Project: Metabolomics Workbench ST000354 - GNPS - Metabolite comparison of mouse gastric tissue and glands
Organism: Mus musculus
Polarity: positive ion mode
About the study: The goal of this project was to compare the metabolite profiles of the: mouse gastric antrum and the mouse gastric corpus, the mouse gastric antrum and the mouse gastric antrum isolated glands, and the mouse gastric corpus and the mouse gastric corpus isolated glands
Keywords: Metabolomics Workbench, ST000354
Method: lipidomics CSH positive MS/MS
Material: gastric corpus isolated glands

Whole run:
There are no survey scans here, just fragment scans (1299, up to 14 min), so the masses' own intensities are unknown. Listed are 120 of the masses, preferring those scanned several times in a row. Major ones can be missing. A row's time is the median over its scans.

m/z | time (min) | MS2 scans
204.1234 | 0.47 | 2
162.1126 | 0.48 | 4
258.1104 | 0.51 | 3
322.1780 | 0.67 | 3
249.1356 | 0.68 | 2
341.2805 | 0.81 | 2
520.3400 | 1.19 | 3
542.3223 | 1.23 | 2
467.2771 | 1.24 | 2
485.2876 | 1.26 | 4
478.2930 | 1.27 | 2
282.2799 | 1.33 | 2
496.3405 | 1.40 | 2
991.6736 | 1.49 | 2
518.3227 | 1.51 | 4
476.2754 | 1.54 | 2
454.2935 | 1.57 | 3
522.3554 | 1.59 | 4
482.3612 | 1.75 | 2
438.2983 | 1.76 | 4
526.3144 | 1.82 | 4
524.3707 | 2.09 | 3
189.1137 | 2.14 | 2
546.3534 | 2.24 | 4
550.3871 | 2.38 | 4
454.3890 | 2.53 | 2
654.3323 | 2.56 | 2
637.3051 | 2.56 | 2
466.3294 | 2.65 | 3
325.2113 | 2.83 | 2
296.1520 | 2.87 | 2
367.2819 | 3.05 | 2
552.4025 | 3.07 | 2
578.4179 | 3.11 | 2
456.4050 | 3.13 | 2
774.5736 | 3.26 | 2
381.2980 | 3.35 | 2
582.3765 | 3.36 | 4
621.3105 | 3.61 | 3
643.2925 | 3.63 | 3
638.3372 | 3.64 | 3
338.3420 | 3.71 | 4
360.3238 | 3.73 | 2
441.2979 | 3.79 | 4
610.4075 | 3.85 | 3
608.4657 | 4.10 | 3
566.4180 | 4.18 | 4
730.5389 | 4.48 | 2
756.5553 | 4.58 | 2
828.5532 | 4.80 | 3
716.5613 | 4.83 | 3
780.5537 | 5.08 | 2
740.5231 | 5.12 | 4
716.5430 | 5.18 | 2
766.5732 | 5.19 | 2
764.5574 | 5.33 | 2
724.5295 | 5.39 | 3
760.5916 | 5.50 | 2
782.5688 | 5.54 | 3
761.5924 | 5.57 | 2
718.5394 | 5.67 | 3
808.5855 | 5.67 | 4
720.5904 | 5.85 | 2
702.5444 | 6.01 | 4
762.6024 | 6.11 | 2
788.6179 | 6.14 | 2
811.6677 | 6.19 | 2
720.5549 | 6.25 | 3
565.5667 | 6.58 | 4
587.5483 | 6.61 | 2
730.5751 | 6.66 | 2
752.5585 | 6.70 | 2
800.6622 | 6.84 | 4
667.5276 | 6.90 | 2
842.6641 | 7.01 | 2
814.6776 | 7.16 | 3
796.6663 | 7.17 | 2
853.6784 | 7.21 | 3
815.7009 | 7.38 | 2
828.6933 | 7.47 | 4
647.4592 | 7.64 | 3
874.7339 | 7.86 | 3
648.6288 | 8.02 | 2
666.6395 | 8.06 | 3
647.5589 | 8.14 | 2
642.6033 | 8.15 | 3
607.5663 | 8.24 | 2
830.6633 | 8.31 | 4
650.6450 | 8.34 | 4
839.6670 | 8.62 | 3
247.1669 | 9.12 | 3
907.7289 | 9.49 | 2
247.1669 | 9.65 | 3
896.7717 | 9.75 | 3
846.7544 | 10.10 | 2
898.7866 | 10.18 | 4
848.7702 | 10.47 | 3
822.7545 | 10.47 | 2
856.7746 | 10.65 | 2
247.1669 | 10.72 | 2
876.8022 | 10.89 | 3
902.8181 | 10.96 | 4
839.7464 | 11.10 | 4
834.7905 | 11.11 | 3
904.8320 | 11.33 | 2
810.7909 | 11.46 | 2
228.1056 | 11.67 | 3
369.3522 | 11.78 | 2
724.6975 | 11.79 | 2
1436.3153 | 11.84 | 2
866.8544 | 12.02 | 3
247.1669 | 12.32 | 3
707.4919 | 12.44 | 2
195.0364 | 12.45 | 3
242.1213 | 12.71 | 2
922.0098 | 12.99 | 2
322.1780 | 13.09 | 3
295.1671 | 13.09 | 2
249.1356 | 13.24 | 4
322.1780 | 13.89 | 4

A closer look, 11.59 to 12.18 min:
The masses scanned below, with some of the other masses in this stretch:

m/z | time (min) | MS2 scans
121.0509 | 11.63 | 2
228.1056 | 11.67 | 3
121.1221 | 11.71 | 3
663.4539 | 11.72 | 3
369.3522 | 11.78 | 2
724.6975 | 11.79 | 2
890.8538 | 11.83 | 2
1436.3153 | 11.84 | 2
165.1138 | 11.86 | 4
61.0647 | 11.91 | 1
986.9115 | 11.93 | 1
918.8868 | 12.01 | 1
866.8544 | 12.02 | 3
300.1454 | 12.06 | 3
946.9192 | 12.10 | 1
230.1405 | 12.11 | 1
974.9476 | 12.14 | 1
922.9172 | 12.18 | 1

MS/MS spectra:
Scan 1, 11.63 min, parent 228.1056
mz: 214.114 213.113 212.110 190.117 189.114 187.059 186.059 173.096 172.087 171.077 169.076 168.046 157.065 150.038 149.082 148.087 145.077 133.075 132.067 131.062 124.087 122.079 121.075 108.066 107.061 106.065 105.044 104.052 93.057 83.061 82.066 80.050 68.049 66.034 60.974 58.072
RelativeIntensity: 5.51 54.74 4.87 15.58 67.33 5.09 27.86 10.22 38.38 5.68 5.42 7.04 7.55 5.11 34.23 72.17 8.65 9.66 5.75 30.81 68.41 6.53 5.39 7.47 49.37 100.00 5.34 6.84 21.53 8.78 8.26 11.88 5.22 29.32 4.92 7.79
Tentative composition C11H18NO2S+. The call may need more than this one scan. Some main peaks are unassigned, so the spectrum may be mixed.

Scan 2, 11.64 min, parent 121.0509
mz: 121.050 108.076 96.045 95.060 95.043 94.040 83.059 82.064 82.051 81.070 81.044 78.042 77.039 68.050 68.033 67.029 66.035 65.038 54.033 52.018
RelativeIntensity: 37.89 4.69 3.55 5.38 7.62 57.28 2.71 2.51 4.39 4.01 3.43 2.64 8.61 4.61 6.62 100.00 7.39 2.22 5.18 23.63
C5H5N4+; most likely C5H4N4 as [M+H]+. No structure assigned. The call may need more than this one scan. (p = 0.70).
Assigned peaks:
- 52.018 C3H2N+ loss of C2H3N3
- 54.033 C3H4N+ loss of C2HN3
- 66.035 C4H4N+ loss of CHN3
- 67.029 C3H3N2+ loss of C2H2N2
- 94.040 C4H4N3+ loss of HCN
- 121.050 precursor
Candidates for C5H4N4 [M+H]+, with the chance of each:
- Purine, c1ncc2nc[nH]c2n1, p=0.40
- 2,4,7,8-tetrazabicyclo[4.2.1]nona-1(8),2,4,6(9)-tetraene, C1=NC=Nc2cc1[nH]n2, p=0.08
- 2-(1H-azirin-2-yl)-1,3,5-triazine, C1=C(c2ncncn2)N1, p=0.03
- other, p=0.49

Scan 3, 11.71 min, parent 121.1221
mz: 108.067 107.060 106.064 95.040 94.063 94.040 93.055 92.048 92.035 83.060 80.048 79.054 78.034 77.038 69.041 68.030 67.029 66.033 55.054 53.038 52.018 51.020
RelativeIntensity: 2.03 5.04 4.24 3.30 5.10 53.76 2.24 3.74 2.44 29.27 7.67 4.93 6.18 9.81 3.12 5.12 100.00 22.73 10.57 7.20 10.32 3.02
Tentative composition C6H17O2+. This ion alone may not settle the call. Some main peaks are unassigned, so the spectrum may be mixed.

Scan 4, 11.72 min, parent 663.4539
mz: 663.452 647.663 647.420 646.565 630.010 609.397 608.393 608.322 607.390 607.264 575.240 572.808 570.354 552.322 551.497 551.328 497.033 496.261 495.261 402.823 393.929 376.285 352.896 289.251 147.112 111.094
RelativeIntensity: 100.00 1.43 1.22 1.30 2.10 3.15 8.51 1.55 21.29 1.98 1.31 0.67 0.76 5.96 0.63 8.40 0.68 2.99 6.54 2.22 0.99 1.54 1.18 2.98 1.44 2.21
Tentative composition C42H64O4P+. This ion alone may not settle the call.

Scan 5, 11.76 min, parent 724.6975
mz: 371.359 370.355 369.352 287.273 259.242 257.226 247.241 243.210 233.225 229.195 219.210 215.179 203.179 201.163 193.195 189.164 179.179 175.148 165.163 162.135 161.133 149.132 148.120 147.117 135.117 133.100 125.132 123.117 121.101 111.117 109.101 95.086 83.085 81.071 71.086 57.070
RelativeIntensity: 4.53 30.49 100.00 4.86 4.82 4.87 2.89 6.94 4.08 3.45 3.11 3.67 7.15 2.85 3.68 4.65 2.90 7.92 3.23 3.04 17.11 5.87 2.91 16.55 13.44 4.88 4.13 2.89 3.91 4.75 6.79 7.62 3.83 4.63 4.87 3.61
Fragments are those of a cholesteryl ester. Mass fits CE 22:1, C49H86O2, as [M+NH4]+.
Assigned peaks:
- 71.086 C5H11+
- 81.071 C6H9+
- 95.086 C7H11+
- 109.101 C8H13+
- 111.117 C8H15+
- 125.132 C9H17+
- 133.100 C10H13+
- 135.117 C10H15+
- 147.117 C11H15+
- 149.132 C11H17+
- 161.133 C12H17+
- 175.148 C13H19+
- 189.164 C14H21+
- 203.179 C15H23+
- 233.225 C17H29+
- 243.210 C18H27+
- 257.226 C19H29+
- 259.242 C19H31+
- 287.273 C21H35+
- 369.352 C27H45+

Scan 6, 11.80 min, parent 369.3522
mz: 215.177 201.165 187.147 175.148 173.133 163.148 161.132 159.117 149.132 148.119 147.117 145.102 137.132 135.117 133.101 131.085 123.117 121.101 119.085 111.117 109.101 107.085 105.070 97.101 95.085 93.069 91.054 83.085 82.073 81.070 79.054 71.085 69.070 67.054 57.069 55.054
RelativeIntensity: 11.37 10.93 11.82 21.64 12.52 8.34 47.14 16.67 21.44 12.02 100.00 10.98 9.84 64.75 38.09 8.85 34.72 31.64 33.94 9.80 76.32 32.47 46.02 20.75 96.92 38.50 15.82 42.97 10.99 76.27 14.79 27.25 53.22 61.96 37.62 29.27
Composition C27H45+; not identified further. (p = 1.00).
Assigned peaks:
- 55.054 C4H7+
- 57.069 C4H9+
- 67.054 C5H7+
- 69.070 C5H9+
- 71.085 C5H11+
- 79.054 C6H7+
- 81.070 C6H9+
- 83.085 C6H11+
- 91.054 C7H7+
- 93.069 C7H9+
- 95.085 C7H11+
- 97.101 C7H13+
- 105.070 C8H9+
- 107.085 C8H11+
- 109.101 C8H13+
- 111.117 C8H15+
- 119.085 C9H11+
- 121.101 C9H13+
- 123.117 C9H15+
- 131.085 C10H11+
- 133.101 C10H13+
- 135.117 C10H15+
- 137.132 C10H17+
- 147.117 C11H15+
- 149.132 C11H17+
- 159.117 C12H15+
- 161.132 C12H17+
- 163.148 C12H19+
- 173.133 C13H17+ loss of C14H28
- 175.148 C13H19+ loss of C14H26
- 187.147 C14H19+ loss of C13H26

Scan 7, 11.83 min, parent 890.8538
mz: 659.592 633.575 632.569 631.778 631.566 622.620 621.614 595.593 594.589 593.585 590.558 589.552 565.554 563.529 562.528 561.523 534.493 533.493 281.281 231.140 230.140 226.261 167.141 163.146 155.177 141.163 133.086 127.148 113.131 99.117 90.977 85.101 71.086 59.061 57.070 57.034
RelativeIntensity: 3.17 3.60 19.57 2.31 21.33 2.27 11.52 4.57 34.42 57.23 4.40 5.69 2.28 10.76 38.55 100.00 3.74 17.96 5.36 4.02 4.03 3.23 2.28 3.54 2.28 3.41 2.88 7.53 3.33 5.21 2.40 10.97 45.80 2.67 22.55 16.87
C57H112NO5+; most likely C57H108O5 as [M+NH4]+. No structure assigned. (p = 0.94).
Assigned peaks:
- 57.034 C3H5O+
- 57.070 C4H9+
- 71.086 C5H11+
- 85.101 C6H13+
- 99.117 C7H15+
- 127.148 C9H19+
- 533.493 C35H65O3+
- 561.523 C37H69O3+
- 593.585 C39H77O3+

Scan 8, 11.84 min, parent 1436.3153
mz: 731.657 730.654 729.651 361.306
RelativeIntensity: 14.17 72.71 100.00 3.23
Elutes with scan 5, and together they fit one molecule, C49H86O2, as [M+NH4]+ there and [2M+Na]+ here. That would make the ion C98H172NaO4+.

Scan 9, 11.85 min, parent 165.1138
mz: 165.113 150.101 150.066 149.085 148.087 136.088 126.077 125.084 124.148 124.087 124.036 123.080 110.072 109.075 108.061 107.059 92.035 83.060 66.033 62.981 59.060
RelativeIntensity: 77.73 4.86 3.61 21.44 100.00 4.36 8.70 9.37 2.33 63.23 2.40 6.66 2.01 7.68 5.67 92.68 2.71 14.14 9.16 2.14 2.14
Composition C8H13N4+; not identified further. This scan alone may not settle the call. (p = 0.98).
Assigned peaks:
- 83.060 C4H7N2+ loss of C4H6N2
- 107.059 C6H7N2+ loss of C2H6N2
- 109.075 C6H9N2+ loss of C2H4N2
- 124.087 C6H10N3+ loss of C2H3N
- 148.087 C8H10N3+ loss of NH3
- 165.113 precursor

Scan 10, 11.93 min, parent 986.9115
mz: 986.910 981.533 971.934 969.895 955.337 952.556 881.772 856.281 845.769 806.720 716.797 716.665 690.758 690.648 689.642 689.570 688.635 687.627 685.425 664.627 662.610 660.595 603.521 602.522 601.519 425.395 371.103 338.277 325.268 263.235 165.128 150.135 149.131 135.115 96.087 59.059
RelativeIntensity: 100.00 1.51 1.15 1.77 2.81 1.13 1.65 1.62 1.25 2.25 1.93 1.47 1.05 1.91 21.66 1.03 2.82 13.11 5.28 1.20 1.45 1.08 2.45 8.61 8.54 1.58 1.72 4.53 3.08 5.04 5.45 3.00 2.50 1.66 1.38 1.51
Lipid: TG 60:3 (C63H116O6, [M+NH4]+). Sum composition; the individual chains are not resolved.
Assigned peaks:
- 149.131 C11H17+
- 165.128 C11H17O+
- 601.519 C39H69O4+
- 662.610 C42H80NO4+
- 687.627 C45H83O4+
- 688.635 C45H84O4+•
- 689.570 C43H77O6+
- 689.642 C45H85O4+
- 806.720 C50H96NO6+ loss of C13H24
- 986.910 precursor

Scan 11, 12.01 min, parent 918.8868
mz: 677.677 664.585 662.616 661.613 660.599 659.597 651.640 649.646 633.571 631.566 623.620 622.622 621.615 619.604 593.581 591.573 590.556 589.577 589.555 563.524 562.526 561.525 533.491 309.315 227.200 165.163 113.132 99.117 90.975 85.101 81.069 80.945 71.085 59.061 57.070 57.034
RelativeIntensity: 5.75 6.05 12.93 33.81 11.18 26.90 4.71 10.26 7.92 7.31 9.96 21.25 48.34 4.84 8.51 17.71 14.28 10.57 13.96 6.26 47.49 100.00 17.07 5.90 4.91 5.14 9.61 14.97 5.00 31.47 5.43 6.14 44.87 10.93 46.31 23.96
C59H116NO5+; most likely C59H112O5 as [M+NH4]+. No structure assigned. (p = 0.84).
Assigned peaks:
- 57.034 C3H5O+
- 57.070 C4H9+
- 71.085 C5H11+
- 85.101 C6H13+
- 99.117 C7H15+
- 113.132 C8H17+
- 165.163 C12H21+
- 227.200 C14H27O2+
- 309.315 C21H41O+
- 533.491 C35H65O3+
- 561.525 C37H69O3+
- 589.555 C39H73O3+
- 591.573 C39H75O3+
- 619.604 C41H79O3+
- 661.613 C43H81O4+
- 664.585 C41H78NO5+

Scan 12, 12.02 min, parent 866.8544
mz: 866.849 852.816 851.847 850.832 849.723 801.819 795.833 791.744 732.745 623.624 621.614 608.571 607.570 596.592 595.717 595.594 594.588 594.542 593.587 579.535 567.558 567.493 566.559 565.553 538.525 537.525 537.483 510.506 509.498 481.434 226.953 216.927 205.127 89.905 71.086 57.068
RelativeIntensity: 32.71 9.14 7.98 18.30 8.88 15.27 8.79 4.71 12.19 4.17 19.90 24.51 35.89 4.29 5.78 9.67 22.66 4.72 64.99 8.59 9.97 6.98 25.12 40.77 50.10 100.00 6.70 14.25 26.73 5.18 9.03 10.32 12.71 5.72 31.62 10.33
C55H112NO5+; most likely C55H108O5 as [M+NH4]+. No structure assigned. (p = 0.95). Likely class: Glycerolipids.
Assigned peaks:
- 71.086 C5H11+
- 537.525 C35H69O3+
- 565.553 C37H73O3+
- 593.587 C39H77O3+
- 866.849 precursor

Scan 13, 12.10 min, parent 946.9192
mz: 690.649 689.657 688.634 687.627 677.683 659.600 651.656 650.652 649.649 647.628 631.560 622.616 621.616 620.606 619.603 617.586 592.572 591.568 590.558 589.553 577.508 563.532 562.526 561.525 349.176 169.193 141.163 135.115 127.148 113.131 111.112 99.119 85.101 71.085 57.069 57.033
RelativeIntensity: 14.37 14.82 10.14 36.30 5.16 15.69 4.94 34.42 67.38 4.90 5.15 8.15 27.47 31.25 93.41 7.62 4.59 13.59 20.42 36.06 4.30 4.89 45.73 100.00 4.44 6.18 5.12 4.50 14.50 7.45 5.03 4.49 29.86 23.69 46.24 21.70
Tentative composition C61H120NO5+.
Assigned peaks:
- 57.033 C3H5O+
- 57.069 C4H9+
- 71.085 C5H11+
- 85.101 C6H13+
- 127.148 C9H19+
- 141.163 C10H21+
- 561.525 C37H69O3+
- 589.553 C39H73O3+
- 617.586 C41H77O3+
- 619.603 C41H79O3+
- 621.616 C41H81O3+
- 649.649 C43H85O3+
- 688.634 C45H84O4+•

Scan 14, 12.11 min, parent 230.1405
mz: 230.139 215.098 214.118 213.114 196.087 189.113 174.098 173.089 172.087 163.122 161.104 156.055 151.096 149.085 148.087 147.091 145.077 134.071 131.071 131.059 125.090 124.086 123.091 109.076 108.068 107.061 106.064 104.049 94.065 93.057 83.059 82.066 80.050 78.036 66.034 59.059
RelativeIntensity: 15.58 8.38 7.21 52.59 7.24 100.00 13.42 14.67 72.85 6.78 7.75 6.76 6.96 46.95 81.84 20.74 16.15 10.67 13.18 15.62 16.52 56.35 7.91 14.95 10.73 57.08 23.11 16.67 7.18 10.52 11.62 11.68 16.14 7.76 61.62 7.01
Tentative composition C12H16N5+. This scan alone may not settle the call. (p = 0.74).
Assigned peaks:
- 59.059 C2H7N2+ loss of C10H9N3
- 66.034 C4H4N+ loss of C8H12N4
- 80.050 C5H6N+ loss of C7H10N4
- 82.066 C5H8N+ loss of C7H8N4
- 93.057 C6H7N+•
- 94.065 C6H8N+ loss of C6H8N4
- 104.049 C7H6N+ loss of C5H10N4
- 106.064 C7H8N+ loss of C5H8N4
- 107.061 C6H7N2+ loss of C6H9N3
- 108.068 C6H8N2+•
- 109.076 C6H9N2+ loss of C6H7N3
- 123.091 C7H11N2+ loss of C5H5N3
- 124.086 C6H10N3+ loss of C6H6N2
- 131.059 C8H7N2+ loss of C4H9N3
- 134.071 C7H8N3+ loss of C5H8N2
- 145.077 C9H9N2+ loss of C3H7N3
- 147.091 C9H11N2+ loss of C3H5N3
- 148.087 C8H10N3+ loss of C4H6N2
- 156.055 C9H6N3+ loss of C3H10N2
- 163.122 C10H15N2+ loss of C2HN3
- 172.087 C10H10N3+ loss of C2H6N2
- 189.113 C10H13N4+ loss of C2H3N
- 213.114 C12H13N4+ loss of NH3
- 230.139 precursor

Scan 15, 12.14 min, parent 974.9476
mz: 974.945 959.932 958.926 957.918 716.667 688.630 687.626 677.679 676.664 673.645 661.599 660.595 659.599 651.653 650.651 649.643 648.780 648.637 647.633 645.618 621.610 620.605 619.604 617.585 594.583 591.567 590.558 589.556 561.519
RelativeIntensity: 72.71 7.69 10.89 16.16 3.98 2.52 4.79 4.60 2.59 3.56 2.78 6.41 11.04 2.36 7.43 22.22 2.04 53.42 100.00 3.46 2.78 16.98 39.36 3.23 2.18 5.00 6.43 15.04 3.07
C63H124NO5+; most likely C63H120O5 as [M+NH4]+. No structure assigned. This scan alone may not settle the call. (p = 0.82).
Assigned peaks:
- 589.556 C39H73O3+
- 619.604 C41H79O3+
- 647.633 C43H83O3+
- 677.679 C45H89O3+
- 957.918 C63H121O5+ loss of NH3
- 974.945 precursor

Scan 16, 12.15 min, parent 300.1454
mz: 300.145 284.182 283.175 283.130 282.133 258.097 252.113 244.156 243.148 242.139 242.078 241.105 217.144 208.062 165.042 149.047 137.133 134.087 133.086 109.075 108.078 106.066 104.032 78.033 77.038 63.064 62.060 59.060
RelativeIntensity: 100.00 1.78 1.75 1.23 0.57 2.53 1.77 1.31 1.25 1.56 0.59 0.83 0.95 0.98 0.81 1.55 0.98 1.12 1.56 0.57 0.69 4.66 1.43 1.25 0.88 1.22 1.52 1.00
Low-mass fragments fit 137.133 C10H17+, 133.086 C6H13O3+, 106.066 C7H8N+, 77.038 C6H5+, 62.060 C2H8NO+, 59.060 C2H7N2+.

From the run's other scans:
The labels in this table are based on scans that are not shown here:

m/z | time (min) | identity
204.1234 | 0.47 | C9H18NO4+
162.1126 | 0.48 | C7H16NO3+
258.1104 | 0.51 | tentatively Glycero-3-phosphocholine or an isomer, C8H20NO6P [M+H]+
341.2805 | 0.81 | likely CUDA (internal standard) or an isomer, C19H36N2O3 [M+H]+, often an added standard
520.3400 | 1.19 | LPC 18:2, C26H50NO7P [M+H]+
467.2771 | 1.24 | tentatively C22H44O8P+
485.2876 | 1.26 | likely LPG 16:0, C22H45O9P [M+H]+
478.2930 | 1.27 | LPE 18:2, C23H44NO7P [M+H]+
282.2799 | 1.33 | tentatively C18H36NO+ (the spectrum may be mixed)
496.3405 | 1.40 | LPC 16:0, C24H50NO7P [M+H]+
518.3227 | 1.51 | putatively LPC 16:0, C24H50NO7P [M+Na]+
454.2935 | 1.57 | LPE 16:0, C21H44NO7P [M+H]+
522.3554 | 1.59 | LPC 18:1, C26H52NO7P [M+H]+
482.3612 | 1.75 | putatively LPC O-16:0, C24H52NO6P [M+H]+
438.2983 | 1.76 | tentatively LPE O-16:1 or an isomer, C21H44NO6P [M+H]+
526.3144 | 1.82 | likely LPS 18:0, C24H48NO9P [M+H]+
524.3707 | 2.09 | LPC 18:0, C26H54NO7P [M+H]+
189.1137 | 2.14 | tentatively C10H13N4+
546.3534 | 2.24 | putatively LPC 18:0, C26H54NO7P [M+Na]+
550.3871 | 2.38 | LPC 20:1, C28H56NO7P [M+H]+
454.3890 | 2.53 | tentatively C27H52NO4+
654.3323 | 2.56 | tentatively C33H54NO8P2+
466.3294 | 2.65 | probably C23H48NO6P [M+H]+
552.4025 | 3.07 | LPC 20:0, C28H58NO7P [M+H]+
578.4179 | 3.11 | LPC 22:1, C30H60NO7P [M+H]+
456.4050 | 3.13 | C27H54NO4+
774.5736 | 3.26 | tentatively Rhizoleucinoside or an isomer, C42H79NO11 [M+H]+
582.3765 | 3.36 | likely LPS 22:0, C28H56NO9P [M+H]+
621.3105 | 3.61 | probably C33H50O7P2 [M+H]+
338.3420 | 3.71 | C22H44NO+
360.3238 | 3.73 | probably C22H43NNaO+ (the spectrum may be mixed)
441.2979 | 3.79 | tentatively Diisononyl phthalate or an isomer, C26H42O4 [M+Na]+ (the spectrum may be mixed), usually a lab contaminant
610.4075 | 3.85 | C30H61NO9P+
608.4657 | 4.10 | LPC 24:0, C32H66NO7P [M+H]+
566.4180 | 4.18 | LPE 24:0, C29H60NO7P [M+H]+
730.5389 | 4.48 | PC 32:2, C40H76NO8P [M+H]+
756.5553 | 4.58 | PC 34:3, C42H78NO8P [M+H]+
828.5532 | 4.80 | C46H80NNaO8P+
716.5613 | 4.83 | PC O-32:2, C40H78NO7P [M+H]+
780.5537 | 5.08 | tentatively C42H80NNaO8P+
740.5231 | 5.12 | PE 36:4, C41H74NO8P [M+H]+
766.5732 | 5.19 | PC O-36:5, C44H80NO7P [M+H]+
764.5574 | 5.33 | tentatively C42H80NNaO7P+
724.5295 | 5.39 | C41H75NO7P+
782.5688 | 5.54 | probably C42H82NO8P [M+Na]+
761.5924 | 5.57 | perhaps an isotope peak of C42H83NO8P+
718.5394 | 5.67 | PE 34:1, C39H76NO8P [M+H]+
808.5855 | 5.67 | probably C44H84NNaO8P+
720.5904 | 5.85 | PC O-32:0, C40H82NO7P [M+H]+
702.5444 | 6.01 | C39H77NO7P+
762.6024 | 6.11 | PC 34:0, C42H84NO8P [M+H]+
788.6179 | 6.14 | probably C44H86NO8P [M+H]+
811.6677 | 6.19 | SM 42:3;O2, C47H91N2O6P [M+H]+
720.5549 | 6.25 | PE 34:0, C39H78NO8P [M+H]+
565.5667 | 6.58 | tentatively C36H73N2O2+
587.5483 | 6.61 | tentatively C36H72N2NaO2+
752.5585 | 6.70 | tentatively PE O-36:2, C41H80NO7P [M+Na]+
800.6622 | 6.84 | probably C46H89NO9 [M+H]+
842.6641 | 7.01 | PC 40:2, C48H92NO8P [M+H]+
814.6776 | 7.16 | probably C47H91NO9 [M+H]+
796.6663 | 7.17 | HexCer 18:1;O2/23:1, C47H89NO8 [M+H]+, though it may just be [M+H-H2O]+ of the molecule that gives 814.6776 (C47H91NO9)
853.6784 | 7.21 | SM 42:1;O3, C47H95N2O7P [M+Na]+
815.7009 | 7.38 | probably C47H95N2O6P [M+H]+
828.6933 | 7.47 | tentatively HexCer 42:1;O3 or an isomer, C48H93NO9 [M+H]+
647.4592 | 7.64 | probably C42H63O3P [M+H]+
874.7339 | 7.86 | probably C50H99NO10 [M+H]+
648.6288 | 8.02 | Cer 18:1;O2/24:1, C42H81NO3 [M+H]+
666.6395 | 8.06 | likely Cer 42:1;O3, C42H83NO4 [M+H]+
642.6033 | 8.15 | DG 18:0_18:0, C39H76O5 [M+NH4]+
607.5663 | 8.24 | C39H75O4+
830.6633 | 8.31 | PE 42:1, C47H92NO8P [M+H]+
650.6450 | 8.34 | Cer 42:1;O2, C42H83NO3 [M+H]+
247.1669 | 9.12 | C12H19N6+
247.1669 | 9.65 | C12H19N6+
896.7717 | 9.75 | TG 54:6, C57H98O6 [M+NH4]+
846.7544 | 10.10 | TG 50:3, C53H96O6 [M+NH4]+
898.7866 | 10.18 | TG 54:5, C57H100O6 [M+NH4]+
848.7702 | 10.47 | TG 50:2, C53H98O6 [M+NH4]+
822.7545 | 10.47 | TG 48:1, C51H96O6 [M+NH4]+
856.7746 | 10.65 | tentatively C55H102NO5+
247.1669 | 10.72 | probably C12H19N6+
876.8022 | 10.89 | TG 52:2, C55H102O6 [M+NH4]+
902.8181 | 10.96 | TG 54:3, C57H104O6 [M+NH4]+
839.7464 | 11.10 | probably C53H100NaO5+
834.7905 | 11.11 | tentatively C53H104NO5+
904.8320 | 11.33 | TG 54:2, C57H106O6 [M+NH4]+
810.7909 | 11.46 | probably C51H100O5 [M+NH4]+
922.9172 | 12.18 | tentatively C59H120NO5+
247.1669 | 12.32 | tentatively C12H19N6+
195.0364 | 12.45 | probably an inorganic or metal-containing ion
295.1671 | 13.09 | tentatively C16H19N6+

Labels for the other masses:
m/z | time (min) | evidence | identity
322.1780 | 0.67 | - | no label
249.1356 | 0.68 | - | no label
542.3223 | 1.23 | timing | probably [M+Na]+ of the molecule that gives 520.3400 (LPC 18:2)
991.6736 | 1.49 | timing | probably [2M+H]+ of the molecule that gives 518.3227 (putatively LPC 16:0)
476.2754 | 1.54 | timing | probably [M+Na]+ of the molecule that gives 454.2935 (LPE 16:0)
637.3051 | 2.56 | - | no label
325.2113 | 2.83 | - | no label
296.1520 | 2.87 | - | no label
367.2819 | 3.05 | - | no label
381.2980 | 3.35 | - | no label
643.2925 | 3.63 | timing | probably [M+Na]+ of the molecule that gives 621.3105 (C33H50O7P2)
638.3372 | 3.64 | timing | probably [M+NH4]+ of the molecule that gives 621.3105 (C33H50O7P2)
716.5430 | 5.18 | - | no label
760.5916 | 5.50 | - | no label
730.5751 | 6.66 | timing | probably [M+H]+ of the molecule that gives 752.5585 (tentatively PE O-36:2)
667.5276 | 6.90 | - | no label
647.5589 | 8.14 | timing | probably [M+Na]+ of the molecule that gives 642.6033 (DG 18:0_18:0)
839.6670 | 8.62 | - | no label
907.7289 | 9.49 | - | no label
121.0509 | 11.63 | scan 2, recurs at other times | probably C5H4N4 [M+H]+ (perhaps background, or a peak's tail)
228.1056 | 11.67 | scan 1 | tentatively C11H18NO2S+ (the spectrum may be mixed)
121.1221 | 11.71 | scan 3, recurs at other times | tentatively C6H17O2+ (the spectrum may be mixed) (perhaps background, or a peak's tail)
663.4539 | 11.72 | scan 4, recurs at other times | tentatively C42H64O4P+ (perhaps background, or a peak's tail)
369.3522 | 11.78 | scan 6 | C27H45+
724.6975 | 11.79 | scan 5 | CE 22:1, C49H86O2 [M+NH4]+
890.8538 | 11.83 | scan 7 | probably C57H108O5 [M+NH4]+
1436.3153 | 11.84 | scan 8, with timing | probably [2M+Na]+ of the molecule that gives 724.6975 (CE 22:1)
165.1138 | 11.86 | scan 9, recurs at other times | probably C8H13N4+ (perhaps background, or a peak's tail)
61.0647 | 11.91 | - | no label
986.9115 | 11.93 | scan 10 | TG 60:3, C63H116O6 [M+NH4]+
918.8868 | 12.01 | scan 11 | probably C59H112O5 [M+NH4]+
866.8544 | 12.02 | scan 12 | probably C55H108O5 [M+NH4]+
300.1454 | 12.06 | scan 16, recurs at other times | no label (perhaps background, or a peak's tail)
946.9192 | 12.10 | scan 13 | tentatively C61H120NO5+
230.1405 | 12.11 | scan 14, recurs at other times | tentatively C12H16N5+ (perhaps background, or a peak's tail)
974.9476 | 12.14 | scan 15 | probably C63H120O5 [M+NH4]+
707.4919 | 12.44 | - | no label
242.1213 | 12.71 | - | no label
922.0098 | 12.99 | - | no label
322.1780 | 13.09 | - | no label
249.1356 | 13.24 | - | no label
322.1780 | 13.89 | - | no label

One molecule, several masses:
- At 1.19 min, 2 masses probably come from one molecule, LPC 18:2 (C26H50NO7P): 520.3400 [M+H]+ and 542.3223 [M+Na]+.
- At 1.51 min, 2 masses probably come from one molecule, putatively LPC 16:0 (C24H50NO7P): 518.3227 [M+Na]+ and 991.6736 [2M+H]+.
- At 1.57 min, 2 masses probably come from one molecule, LPE 16:0 (C21H44NO7P): 454.2935 [M+H]+ and 476.2754 [M+Na]+.
- At 3.61 min, 3 masses probably come from one molecule, C33H50O7P2: 621.3105 [M+H]+, 643.2925 [M+Na]+ and 638.3372 [M+NH4]+.
- At 6.70 min, 2 masses probably come from one molecule, tentatively PE O-36:2 (C41H80NO7P): 752.5585 [M+Na]+ and 730.5751 [M+H]+.
- At 8.15 min, 2 masses probably come from one molecule, DG 18:0_18:0 (C39H76O5): 642.6033 [M+NH4]+ and 647.5589 [M+Na]+.
- At 11.79 min, 2 masses probably come from one molecule, CE 22:1 (C49H86O2): 724.6975 [M+NH4]+ and 1436.3153 [2M+Na]+.